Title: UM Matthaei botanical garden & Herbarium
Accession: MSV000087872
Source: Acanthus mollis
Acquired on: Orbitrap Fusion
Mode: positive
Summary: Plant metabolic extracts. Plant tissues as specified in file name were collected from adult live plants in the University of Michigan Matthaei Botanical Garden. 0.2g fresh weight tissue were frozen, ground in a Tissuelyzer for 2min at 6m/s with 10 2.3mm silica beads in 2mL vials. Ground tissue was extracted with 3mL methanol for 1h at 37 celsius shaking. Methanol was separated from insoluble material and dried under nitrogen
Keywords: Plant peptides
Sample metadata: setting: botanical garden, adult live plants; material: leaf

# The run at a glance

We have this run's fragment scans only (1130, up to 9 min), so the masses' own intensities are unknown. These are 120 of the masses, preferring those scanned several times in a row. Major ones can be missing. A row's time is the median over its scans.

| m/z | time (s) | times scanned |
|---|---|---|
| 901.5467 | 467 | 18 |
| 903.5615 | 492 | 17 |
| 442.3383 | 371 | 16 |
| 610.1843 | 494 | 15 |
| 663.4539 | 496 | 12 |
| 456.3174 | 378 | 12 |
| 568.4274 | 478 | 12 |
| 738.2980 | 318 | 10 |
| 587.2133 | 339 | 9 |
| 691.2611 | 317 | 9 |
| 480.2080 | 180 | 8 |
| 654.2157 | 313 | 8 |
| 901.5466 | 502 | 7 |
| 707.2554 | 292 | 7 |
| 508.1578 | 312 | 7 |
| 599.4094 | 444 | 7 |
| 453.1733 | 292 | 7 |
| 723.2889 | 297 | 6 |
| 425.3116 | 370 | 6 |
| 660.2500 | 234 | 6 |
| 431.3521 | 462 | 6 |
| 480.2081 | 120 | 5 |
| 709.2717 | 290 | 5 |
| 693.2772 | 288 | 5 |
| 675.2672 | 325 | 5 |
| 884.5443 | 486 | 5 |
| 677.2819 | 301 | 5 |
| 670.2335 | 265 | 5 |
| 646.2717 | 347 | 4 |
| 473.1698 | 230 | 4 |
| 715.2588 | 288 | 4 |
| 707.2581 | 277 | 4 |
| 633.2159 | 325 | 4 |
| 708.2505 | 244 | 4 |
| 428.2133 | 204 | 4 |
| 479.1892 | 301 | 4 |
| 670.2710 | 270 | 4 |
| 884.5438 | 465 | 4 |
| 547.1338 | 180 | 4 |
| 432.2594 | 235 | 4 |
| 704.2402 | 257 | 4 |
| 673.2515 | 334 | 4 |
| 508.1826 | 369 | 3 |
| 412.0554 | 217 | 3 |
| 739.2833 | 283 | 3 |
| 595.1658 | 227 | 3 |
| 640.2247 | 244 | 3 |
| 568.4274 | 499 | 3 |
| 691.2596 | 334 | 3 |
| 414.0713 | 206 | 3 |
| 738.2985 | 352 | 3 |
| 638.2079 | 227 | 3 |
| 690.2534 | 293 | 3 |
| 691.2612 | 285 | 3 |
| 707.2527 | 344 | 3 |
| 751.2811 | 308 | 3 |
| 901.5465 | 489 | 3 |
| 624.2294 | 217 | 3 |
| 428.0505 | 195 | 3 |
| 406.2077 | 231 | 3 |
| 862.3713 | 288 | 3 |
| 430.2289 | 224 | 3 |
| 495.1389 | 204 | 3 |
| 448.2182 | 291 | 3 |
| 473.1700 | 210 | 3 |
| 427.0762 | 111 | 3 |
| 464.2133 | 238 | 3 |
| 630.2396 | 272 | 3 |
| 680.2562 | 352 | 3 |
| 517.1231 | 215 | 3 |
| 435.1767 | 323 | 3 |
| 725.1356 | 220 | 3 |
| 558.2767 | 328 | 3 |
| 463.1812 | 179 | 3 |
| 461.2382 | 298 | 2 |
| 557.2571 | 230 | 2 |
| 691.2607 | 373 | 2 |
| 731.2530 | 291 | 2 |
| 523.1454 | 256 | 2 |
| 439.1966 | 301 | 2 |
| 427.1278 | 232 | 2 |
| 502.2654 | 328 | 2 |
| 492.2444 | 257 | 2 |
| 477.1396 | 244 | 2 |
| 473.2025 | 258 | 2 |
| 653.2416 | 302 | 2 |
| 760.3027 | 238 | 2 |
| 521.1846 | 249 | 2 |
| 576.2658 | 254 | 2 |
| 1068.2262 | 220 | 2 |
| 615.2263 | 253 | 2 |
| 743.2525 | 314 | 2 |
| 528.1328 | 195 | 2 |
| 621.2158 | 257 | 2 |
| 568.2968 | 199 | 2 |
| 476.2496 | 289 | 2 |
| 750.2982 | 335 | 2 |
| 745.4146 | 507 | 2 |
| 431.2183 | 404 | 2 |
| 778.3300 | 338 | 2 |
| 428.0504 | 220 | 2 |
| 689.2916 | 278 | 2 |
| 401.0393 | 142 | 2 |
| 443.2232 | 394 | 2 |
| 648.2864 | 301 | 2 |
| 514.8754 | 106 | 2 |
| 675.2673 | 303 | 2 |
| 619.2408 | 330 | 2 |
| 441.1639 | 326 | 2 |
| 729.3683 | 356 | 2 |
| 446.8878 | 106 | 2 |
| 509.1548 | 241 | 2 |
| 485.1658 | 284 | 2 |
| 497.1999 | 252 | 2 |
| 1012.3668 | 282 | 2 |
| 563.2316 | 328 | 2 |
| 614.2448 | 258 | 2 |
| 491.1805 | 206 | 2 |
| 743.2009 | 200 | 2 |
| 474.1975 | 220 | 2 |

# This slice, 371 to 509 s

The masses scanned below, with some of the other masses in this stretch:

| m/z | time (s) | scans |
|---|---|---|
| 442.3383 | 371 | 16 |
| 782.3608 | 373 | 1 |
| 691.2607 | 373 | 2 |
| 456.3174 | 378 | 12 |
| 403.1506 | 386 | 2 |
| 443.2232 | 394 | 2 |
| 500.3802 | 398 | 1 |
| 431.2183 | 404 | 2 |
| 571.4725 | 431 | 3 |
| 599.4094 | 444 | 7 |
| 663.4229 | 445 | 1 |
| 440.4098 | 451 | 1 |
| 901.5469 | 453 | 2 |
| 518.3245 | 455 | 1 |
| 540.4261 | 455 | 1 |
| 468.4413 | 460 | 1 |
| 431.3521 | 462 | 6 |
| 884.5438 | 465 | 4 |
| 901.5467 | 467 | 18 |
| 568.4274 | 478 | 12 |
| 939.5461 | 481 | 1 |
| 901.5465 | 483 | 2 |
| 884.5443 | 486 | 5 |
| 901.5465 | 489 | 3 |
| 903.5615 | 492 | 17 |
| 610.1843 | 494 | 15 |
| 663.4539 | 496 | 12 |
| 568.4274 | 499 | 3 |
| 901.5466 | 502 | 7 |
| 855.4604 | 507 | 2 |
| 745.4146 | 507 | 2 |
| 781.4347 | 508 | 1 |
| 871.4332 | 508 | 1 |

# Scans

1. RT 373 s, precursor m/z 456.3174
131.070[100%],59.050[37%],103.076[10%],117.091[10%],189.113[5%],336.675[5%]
Likely formula C21H42O9 ([M+NH4]+, ion C21H46NO9+). Confidence 0.99. Class: Organooxygen compounds.
Annotated peaks:
- 59.050: C3H7O+
- 103.076: C5H11O2+
- 117.091: C6H13O2+
- 131.070: C6H11O3+
- 189.113: C9H17O4+
Structure candidates for C21H42O9 [M+NH4]+, most likely first:
- CC(O)COC(C)COC(C)COC(C)COC(C)COC(C)COC(C)C(=O)O (in silico), p=0.15
- CC(O)COC(C)COC(C)COC(C)COC(C)COC(C)COCCC(=O)O, p=0.05
- none of these, p=0.80

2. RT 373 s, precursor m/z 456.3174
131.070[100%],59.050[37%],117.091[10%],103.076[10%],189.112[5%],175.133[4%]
Likely formula C21H42O9 ([M+NH4]+, ion C21H46NO9+). Confidence 0.99.
Annotated peaks:
- 59.050: C3H7O+
- 103.076: C5H11O2+
- 117.091: C6H13O2+
- 131.070: C6H11O3+
- 175.133: C9H19O3+
- 189.112: C9H17O4+
Structure candidates for C21H42O9 [M+NH4]+, most likely first:
- CC(O)COC(C)COC(C)COC(C)COC(C)COC(C)COC(C)C(=O)O (in silico), p=0.15
- CC(O)COC(C)COC(C)COC(C)COC(C)COC(C)COCCC(=O)O, p=0.05
- none of these, p=0.80

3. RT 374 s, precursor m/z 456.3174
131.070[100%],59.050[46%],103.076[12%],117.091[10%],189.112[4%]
Likely formula C21H42O9 ([M+NH4]+, ion C21H46NO9+). Confidence 0.99. Class: Organooxygen compounds.
Annotated peaks:
- 59.050: C3H7O+
- 103.076: C5H11O2+
- 117.091: C6H13O2+
- 131.070: C6H11O3+
- 189.112: C9H17O4+
Structure candidates for C21H42O9 [M+NH4]+, most likely first:
- CC(O)COC(C)COC(C)COC(C)COC(C)COC(C)COC(C)C(=O)O (in silico), p=0.15
- CC(O)COC(C)COC(C)COC(C)COC(C)COC(C)COCCC(=O)O, p=0.05
- none of these, p=0.80

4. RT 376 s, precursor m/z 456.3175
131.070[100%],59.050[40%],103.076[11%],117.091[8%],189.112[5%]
Likely formula C21H42O9 ([M+NH4]+, ion C21H46NO9+). Confidence 0.99.
Annotated peaks:
- 59.050: C3H7O+
- 103.076: C5H11O2+
- 117.091: C6H13O2+
- 131.070: C6H11O3+
- 189.112: C9H17O4+
Structure candidates for C21H42O9 [M+NH4]+, most likely first:
- CC(O)COC(C)COC(C)COC(C)COC(C)COC(C)COC(C)C(=O)O (in silico), p=0.15
- CC(O)COC(C)COC(C)COC(C)COC(C)COC(C)COCCC(=O)O, p=0.05
- none of these, p=0.80

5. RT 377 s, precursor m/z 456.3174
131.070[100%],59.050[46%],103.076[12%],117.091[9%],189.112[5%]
Likely formula C21H42O9 ([M+NH4]+, ion C21H46NO9+). Confidence 0.99.
Annotated peaks:
- 59.050: C3H7O+
- 103.076: C5H11O2+
- 117.091: C6H13O2+
- 131.070: C6H11O3+
- 189.112: C9H17O4+
Structure candidates for C21H42O9 [M+NH4]+, most likely first:
- CC(O)COC(C)COC(C)COC(C)COC(C)COC(C)COC(C)C(=O)O (in silico), p=0.15
- CC(O)COC(C)COC(C)COC(C)COC(C)COC(C)COCCC(=O)O, p=0.05
- none of these, p=0.80

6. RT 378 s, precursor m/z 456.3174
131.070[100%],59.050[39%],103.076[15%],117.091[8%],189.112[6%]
Likely formula C21H42O9 ([M+NH4]+, ion C21H46NO9+). Confidence 0.99.
Annotated peaks:
- 59.050: C3H7O+
- 103.076: C5H11O2+
- 117.091: C6H13O2+
- 131.070: C6H11O3+
- 189.112: C9H17O4+
Structure candidates for C21H42O9 [M+NH4]+, most likely first:
- CC(O)COC(C)COC(C)COC(C)COC(C)COC(C)COC(C)C(=O)O (in silico), p=0.15
- CC(O)COC(C)COC(C)COC(C)COC(C)COC(C)COCCC(=O)O, p=0.05
- none of these, p=0.80

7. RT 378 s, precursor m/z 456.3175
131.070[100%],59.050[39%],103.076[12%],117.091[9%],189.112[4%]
Likely formula C21H42O9 ([M+NH4]+, ion C21H46NO9+). Confidence 0.99.
Annotated peaks:
- 59.050: C3H7O+
- 103.076: C5H11O2+
- 117.091: C6H13O2+
- 131.070: C6H11O3+
- 189.112: C9H17O4+
Structure candidates for C21H42O9 [M+NH4]+, most likely first:
- CC(O)COC(C)COC(C)COC(C)COC(C)COC(C)COC(C)C(=O)O (in silico), p=0.15
- CC(O)COC(C)COC(C)COC(C)COC(C)COC(C)COCCC(=O)O, p=0.05
- none of these, p=0.80

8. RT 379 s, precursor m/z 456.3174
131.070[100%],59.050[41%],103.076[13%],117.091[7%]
Likely formula C21H42O9 ([M+NH4]+, ion C21H46NO9+). Confidence 0.99.
Annotated peaks:
- 59.050: C3H7O+
- 103.076: C5H11O2+
- 117.091: C6H13O2+
- 131.070: C6H11O3+
Structure candidates for C21H42O9 [M+NH4]+, most likely first:
- CC(O)COC(C)COC(C)COC(C)COC(C)COC(C)COC(C)C(=O)O (in silico), p=0.15
- CC(O)COC(C)COC(C)COC(C)COC(C)COC(C)COCCC(=O)O, p=0.05
- none of these, p=0.80

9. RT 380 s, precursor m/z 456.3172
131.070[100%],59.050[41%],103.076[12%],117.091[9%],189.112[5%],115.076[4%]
Likely formula C21H42O9 ([M+NH4]+, ion C21H46NO9+). Confidence 0.99. Class: Organooxygen compounds.
Annotated peaks:
- 59.050: C3H7O+
- 103.076: C5H11O2+
- 115.076: C6H11O2+
- 117.091: C6H13O2+
- 131.070: C6H11O3+
- 189.112: C9H17O4+
Structure candidates for C21H42O9 [M+NH4]+, most likely first:
- CC(O)COC(C)COC(C)COC(C)COC(C)COC(C)COC(C)C(=O)O (in silico), p=0.15
- CC(O)COC(C)COC(C)COC(C)COC(C)COC(C)COCCC(=O)O, p=0.05
- none of these, p=0.80

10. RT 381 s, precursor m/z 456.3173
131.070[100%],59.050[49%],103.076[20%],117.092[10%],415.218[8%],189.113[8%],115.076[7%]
Likely formula C21H42O9 ([M+NH4]+, ion C21H46NO9+). Confidence 0.99.
Annotated peaks:
- 59.050: C3H7O+
- 103.076: C5H11O2+
- 115.076: C6H11O2+
- 117.092: C6H13O2+
- 131.070: C6H11O3+
- 189.113: C9H17O4+
Structure candidates for C21H42O9 [M+NH4]+, most likely first:
- CC(O)COC(C)COC(C)COC(C)COC(C)COC(C)COC(C)C(=O)O (in silico), p=0.15
- CC(O)COC(C)COC(C)COC(C)COC(C)COC(C)COCCC(=O)O, p=0.05
- none of these, p=0.80

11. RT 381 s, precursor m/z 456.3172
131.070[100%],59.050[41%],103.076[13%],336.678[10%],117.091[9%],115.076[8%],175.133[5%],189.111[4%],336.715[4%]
Likely formula C21H42O9 ([M+NH4]+, ion C21H46NO9+). Confidence 0.98.
Annotated peaks:
- 59.050: C3H7O+
- 103.076: C5H11O2+
- 115.076: C6H11O2+
- 117.091: C6H13O2+
- 131.070: C6H11O3+
- 175.133: C9H19O3+
Structure candidates for C21H42O9 [M+NH4]+, most likely first:
- CC(O)COC(C)COC(C)COC(C)COC(C)COC(C)COC(C)C(=O)O (in silico), p=0.15
- CC(O)COC(C)COC(C)COC(C)COC(C)COC(C)COCCC(=O)O, p=0.05
- none of these, p=0.80

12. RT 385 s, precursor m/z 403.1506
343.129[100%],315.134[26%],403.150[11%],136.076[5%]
Likely formula C20H22N2O7 ([M+H]+, ion C20H23N2O7+). Confidence 0.77.
Annotated peaks:
- 136.076: C8H10NO+
- 315.134: C17H19N2O4+ loss of C3H4O3
- 343.129: C18H19N2O5+ loss of C2H4O2
- 403.150: C20H23N2O7+ precursor

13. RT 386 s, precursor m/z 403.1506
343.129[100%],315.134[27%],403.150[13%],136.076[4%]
Likely formula C20H22N2O7 ([M+H]+, ion C20H23N2O7+). Confidence 0.77.
Annotated peaks:
- 136.076: C8H10NO+
- 315.134: C17H19N2O4+ loss of C3H4O3
- 343.129: C18H19N2O5+ loss of C2H4O2
- 403.150: C20H23N2O7+ precursor

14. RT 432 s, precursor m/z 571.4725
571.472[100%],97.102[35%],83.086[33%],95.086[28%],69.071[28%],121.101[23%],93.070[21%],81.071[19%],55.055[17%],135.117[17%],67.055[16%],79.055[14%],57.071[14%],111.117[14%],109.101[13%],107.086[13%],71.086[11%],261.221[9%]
Composition C37H63O4+; not identified further. Confidence 0.99.
Annotated peaks:
- 55.055: C4H7+
- 57.071: C4H9+
- 67.055: C5H7+
- 69.071: C5H9+
- 71.086: C5H11+
- 79.055: C6H7+
- 81.071: C6H9+
- 83.086: C6H11+
- 93.070: C7H9+
- 95.086: C7H11+
- 97.102: C7H13+
- 107.086: C8H11+
- 109.101: C8H13+
- 111.117: C8H15+
- 121.101: C9H13+
- 135.117: C10H15+
- 261.221: C18H29O+
- 571.472: C37H63O4+ precursor

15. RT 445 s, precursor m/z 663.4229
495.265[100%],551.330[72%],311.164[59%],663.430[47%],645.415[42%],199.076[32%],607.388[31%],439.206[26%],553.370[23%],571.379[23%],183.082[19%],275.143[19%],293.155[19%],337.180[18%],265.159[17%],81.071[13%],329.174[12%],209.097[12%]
Formula: undetermined. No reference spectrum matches.

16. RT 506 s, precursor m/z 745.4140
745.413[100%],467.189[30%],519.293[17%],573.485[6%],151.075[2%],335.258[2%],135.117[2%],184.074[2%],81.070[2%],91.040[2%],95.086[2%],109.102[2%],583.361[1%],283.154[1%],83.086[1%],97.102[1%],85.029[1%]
Best ion formula, uncertain: C39H62NaO12+. A better scan would help confirm this. Confidence 0.69.
Annotated peaks:
- 81.070: C6H9+
- 83.086: C6H11+
- 85.029: C4H5O2+
- 91.040: C3H7O3+
- 95.086: C7H11+
- 97.102: C7H13+
- 109.102: C8H13+
- 135.117: C10H15+
- 151.075: C9H11O2+
- 283.154: C15H23O5+
- 335.258: C21H35O3+
- 467.189: C21H32NaO10+
- 519.293: C27H44NaO8+
- 583.361: C33H52NaO7+
- 745.413: C39H62NaO12+ precursor

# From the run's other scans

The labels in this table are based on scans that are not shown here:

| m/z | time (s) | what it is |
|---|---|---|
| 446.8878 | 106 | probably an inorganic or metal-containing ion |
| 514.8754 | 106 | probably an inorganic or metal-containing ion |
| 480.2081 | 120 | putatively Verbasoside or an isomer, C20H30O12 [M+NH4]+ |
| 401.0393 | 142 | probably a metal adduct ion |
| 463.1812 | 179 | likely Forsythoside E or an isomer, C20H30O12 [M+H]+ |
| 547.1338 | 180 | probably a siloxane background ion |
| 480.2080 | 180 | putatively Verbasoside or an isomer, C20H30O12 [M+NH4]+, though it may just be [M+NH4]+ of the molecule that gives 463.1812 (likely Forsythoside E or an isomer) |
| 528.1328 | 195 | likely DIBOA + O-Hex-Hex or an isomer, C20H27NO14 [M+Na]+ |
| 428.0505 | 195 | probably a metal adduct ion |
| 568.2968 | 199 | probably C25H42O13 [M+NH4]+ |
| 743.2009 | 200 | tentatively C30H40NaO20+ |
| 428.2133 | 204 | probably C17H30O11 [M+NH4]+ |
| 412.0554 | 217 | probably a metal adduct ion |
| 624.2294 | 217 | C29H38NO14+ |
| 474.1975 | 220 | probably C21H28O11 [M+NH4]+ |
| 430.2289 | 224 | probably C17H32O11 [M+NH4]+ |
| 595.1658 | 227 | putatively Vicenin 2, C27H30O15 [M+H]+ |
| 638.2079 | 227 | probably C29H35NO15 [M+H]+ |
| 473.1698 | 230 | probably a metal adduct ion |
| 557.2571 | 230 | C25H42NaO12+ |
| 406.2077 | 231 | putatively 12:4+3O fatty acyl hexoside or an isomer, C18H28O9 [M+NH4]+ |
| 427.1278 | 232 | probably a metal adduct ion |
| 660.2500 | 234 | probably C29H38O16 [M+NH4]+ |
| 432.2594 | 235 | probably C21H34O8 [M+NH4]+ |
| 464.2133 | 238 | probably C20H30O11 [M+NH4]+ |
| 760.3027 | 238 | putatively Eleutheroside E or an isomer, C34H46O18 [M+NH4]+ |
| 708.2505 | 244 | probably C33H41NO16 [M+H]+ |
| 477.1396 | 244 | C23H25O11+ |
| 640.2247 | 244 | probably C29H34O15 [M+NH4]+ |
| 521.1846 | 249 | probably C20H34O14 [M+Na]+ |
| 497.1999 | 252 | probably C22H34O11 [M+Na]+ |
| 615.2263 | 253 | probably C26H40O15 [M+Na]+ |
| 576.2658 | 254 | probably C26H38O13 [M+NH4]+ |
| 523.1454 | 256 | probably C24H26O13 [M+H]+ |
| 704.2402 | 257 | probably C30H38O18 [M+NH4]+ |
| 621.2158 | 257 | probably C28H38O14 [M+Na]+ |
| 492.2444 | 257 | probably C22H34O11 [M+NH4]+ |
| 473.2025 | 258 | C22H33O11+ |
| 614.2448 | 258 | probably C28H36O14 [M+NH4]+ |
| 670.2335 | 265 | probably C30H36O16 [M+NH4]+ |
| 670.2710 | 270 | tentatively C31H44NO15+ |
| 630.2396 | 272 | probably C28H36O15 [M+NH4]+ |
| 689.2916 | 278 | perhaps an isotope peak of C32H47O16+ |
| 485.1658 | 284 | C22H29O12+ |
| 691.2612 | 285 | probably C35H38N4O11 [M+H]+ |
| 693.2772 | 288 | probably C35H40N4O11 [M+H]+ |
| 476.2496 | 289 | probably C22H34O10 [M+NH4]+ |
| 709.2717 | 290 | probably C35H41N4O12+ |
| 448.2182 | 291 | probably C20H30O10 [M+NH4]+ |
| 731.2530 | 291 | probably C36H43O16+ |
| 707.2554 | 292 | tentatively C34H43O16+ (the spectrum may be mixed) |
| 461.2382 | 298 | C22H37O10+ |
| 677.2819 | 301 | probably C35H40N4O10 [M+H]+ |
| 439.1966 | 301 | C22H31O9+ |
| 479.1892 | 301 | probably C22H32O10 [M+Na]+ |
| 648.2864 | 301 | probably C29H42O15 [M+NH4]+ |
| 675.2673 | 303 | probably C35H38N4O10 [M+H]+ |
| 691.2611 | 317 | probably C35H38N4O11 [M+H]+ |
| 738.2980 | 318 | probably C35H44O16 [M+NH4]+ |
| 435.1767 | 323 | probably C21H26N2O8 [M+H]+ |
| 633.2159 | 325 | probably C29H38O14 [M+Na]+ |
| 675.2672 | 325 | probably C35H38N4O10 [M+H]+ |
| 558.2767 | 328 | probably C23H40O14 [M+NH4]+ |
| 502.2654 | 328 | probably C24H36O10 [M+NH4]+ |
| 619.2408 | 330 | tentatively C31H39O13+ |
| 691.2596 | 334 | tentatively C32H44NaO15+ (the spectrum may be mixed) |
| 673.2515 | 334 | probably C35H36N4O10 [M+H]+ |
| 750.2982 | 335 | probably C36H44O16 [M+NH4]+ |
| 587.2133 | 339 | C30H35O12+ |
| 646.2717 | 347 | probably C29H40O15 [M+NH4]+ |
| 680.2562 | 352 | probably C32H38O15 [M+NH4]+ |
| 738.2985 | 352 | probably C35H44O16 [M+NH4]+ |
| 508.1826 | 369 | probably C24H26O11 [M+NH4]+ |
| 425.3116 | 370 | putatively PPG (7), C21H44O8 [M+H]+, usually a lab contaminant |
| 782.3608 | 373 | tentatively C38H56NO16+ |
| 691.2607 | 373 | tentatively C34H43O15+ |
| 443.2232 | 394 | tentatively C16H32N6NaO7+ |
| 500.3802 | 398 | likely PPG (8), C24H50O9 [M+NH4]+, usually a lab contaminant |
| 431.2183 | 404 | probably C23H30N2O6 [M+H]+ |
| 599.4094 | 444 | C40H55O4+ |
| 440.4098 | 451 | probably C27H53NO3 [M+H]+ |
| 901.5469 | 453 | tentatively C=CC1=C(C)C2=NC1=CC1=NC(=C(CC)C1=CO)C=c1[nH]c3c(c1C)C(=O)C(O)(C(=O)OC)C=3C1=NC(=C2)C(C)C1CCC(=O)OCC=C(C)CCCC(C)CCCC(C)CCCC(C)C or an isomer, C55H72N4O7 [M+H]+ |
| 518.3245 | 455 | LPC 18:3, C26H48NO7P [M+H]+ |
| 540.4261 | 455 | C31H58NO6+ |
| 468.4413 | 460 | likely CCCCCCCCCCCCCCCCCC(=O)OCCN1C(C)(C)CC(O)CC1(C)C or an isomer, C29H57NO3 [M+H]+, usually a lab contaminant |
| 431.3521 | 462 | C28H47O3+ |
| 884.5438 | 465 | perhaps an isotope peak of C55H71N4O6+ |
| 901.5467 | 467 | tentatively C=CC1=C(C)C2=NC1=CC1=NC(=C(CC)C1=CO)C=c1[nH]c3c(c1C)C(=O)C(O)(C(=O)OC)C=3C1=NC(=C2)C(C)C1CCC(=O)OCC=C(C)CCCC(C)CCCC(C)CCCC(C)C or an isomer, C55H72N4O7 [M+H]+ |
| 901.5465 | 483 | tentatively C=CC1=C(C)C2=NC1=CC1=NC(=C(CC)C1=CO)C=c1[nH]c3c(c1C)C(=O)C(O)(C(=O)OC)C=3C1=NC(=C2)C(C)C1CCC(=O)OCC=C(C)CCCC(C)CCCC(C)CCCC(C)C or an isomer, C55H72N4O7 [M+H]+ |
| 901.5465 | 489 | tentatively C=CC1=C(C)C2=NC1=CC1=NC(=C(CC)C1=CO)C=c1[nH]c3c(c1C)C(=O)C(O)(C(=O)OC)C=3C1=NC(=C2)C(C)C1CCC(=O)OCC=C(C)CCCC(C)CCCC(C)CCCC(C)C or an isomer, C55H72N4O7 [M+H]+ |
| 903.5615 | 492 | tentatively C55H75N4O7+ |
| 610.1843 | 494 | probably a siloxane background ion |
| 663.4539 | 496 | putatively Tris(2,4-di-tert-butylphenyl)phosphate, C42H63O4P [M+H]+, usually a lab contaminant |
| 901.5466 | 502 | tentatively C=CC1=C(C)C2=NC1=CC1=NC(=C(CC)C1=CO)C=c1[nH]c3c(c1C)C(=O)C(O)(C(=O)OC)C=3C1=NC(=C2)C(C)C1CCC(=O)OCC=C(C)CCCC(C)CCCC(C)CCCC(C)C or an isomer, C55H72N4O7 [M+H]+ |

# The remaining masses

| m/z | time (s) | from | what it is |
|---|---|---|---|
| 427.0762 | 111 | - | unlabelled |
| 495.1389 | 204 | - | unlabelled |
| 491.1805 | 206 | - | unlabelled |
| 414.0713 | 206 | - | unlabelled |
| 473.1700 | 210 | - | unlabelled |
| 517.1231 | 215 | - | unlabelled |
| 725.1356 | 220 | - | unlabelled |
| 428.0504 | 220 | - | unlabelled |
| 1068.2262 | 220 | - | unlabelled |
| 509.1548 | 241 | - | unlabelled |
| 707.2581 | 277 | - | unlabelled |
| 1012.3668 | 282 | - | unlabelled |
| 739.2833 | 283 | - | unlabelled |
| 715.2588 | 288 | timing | probably [M+Na]+ of the molecule that gives 693.2772 (C35H40N4O11) |
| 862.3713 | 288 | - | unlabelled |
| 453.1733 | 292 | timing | probably [M+Na]+ of the molecule that gives 448.2182 (C20H30O10) |
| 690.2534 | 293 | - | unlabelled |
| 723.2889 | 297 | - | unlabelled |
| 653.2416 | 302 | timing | probably [M+Na]+ of the molecule that gives 648.2864 (C29H42O15) |
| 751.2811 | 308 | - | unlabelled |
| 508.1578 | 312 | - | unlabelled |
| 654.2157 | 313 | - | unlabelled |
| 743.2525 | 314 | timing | probably [M+Na]+ of the molecule that gives 738.2980 (C35H44O16) |
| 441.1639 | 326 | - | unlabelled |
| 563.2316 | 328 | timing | probably [M+Na]+ of the molecule that gives 558.2767 (C23H40O14) |
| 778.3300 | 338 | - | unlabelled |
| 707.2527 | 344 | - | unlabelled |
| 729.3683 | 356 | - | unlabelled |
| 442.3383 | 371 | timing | probably [M+NH4]+ of the molecule that gives 425.3116 (putatively PPG (7)), usually a lab contaminant |
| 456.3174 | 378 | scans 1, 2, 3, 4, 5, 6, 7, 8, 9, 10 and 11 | probably C21H42O9 [M+NH4]+ |
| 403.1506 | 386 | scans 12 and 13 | probably C20H22N2O7 [M+H]+ |
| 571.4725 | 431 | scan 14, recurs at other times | C37H63O4+ (perhaps background, or a peak's tail) |
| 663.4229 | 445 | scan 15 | unlabelled |
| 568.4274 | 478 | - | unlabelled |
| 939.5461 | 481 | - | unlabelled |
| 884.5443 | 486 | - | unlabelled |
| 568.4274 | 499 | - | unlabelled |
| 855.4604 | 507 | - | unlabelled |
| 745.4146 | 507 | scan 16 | tentatively C39H62NaO12+ |
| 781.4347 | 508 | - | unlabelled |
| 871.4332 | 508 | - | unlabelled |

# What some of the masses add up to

- At 288 s, 2 masses probably come from one molecule, C35H40N4O11: 693.2772 [M+H]+ and 715.2588 [M+Na]+.
- At 291 s, 2 masses probably come from one molecule, C20H30O10: 448.2182 [M+NH4]+ and 453.1733 [M+Na]+.
- At 301 s, 2 masses probably come from one molecule, C29H42O15: 648.2864 [M+NH4]+ and 653.2416 [M+Na]+.
- At 318 s, 2 masses probably come from one molecule, C35H44O16: 738.2980 [M+NH4]+ and 743.2525 [M+Na]+.
- At 328 s, 2 masses probably come from one molecule, C23H40O14: 558.2767 [M+NH4]+ and 563.2316 [M+Na]+.
- At 370 s, 2 masses probably come from one molecule, putatively PPG (7) (C21H44O8), usually a lab contaminant: 425.3116 [M+H]+ and 442.3383 [M+NH4]+.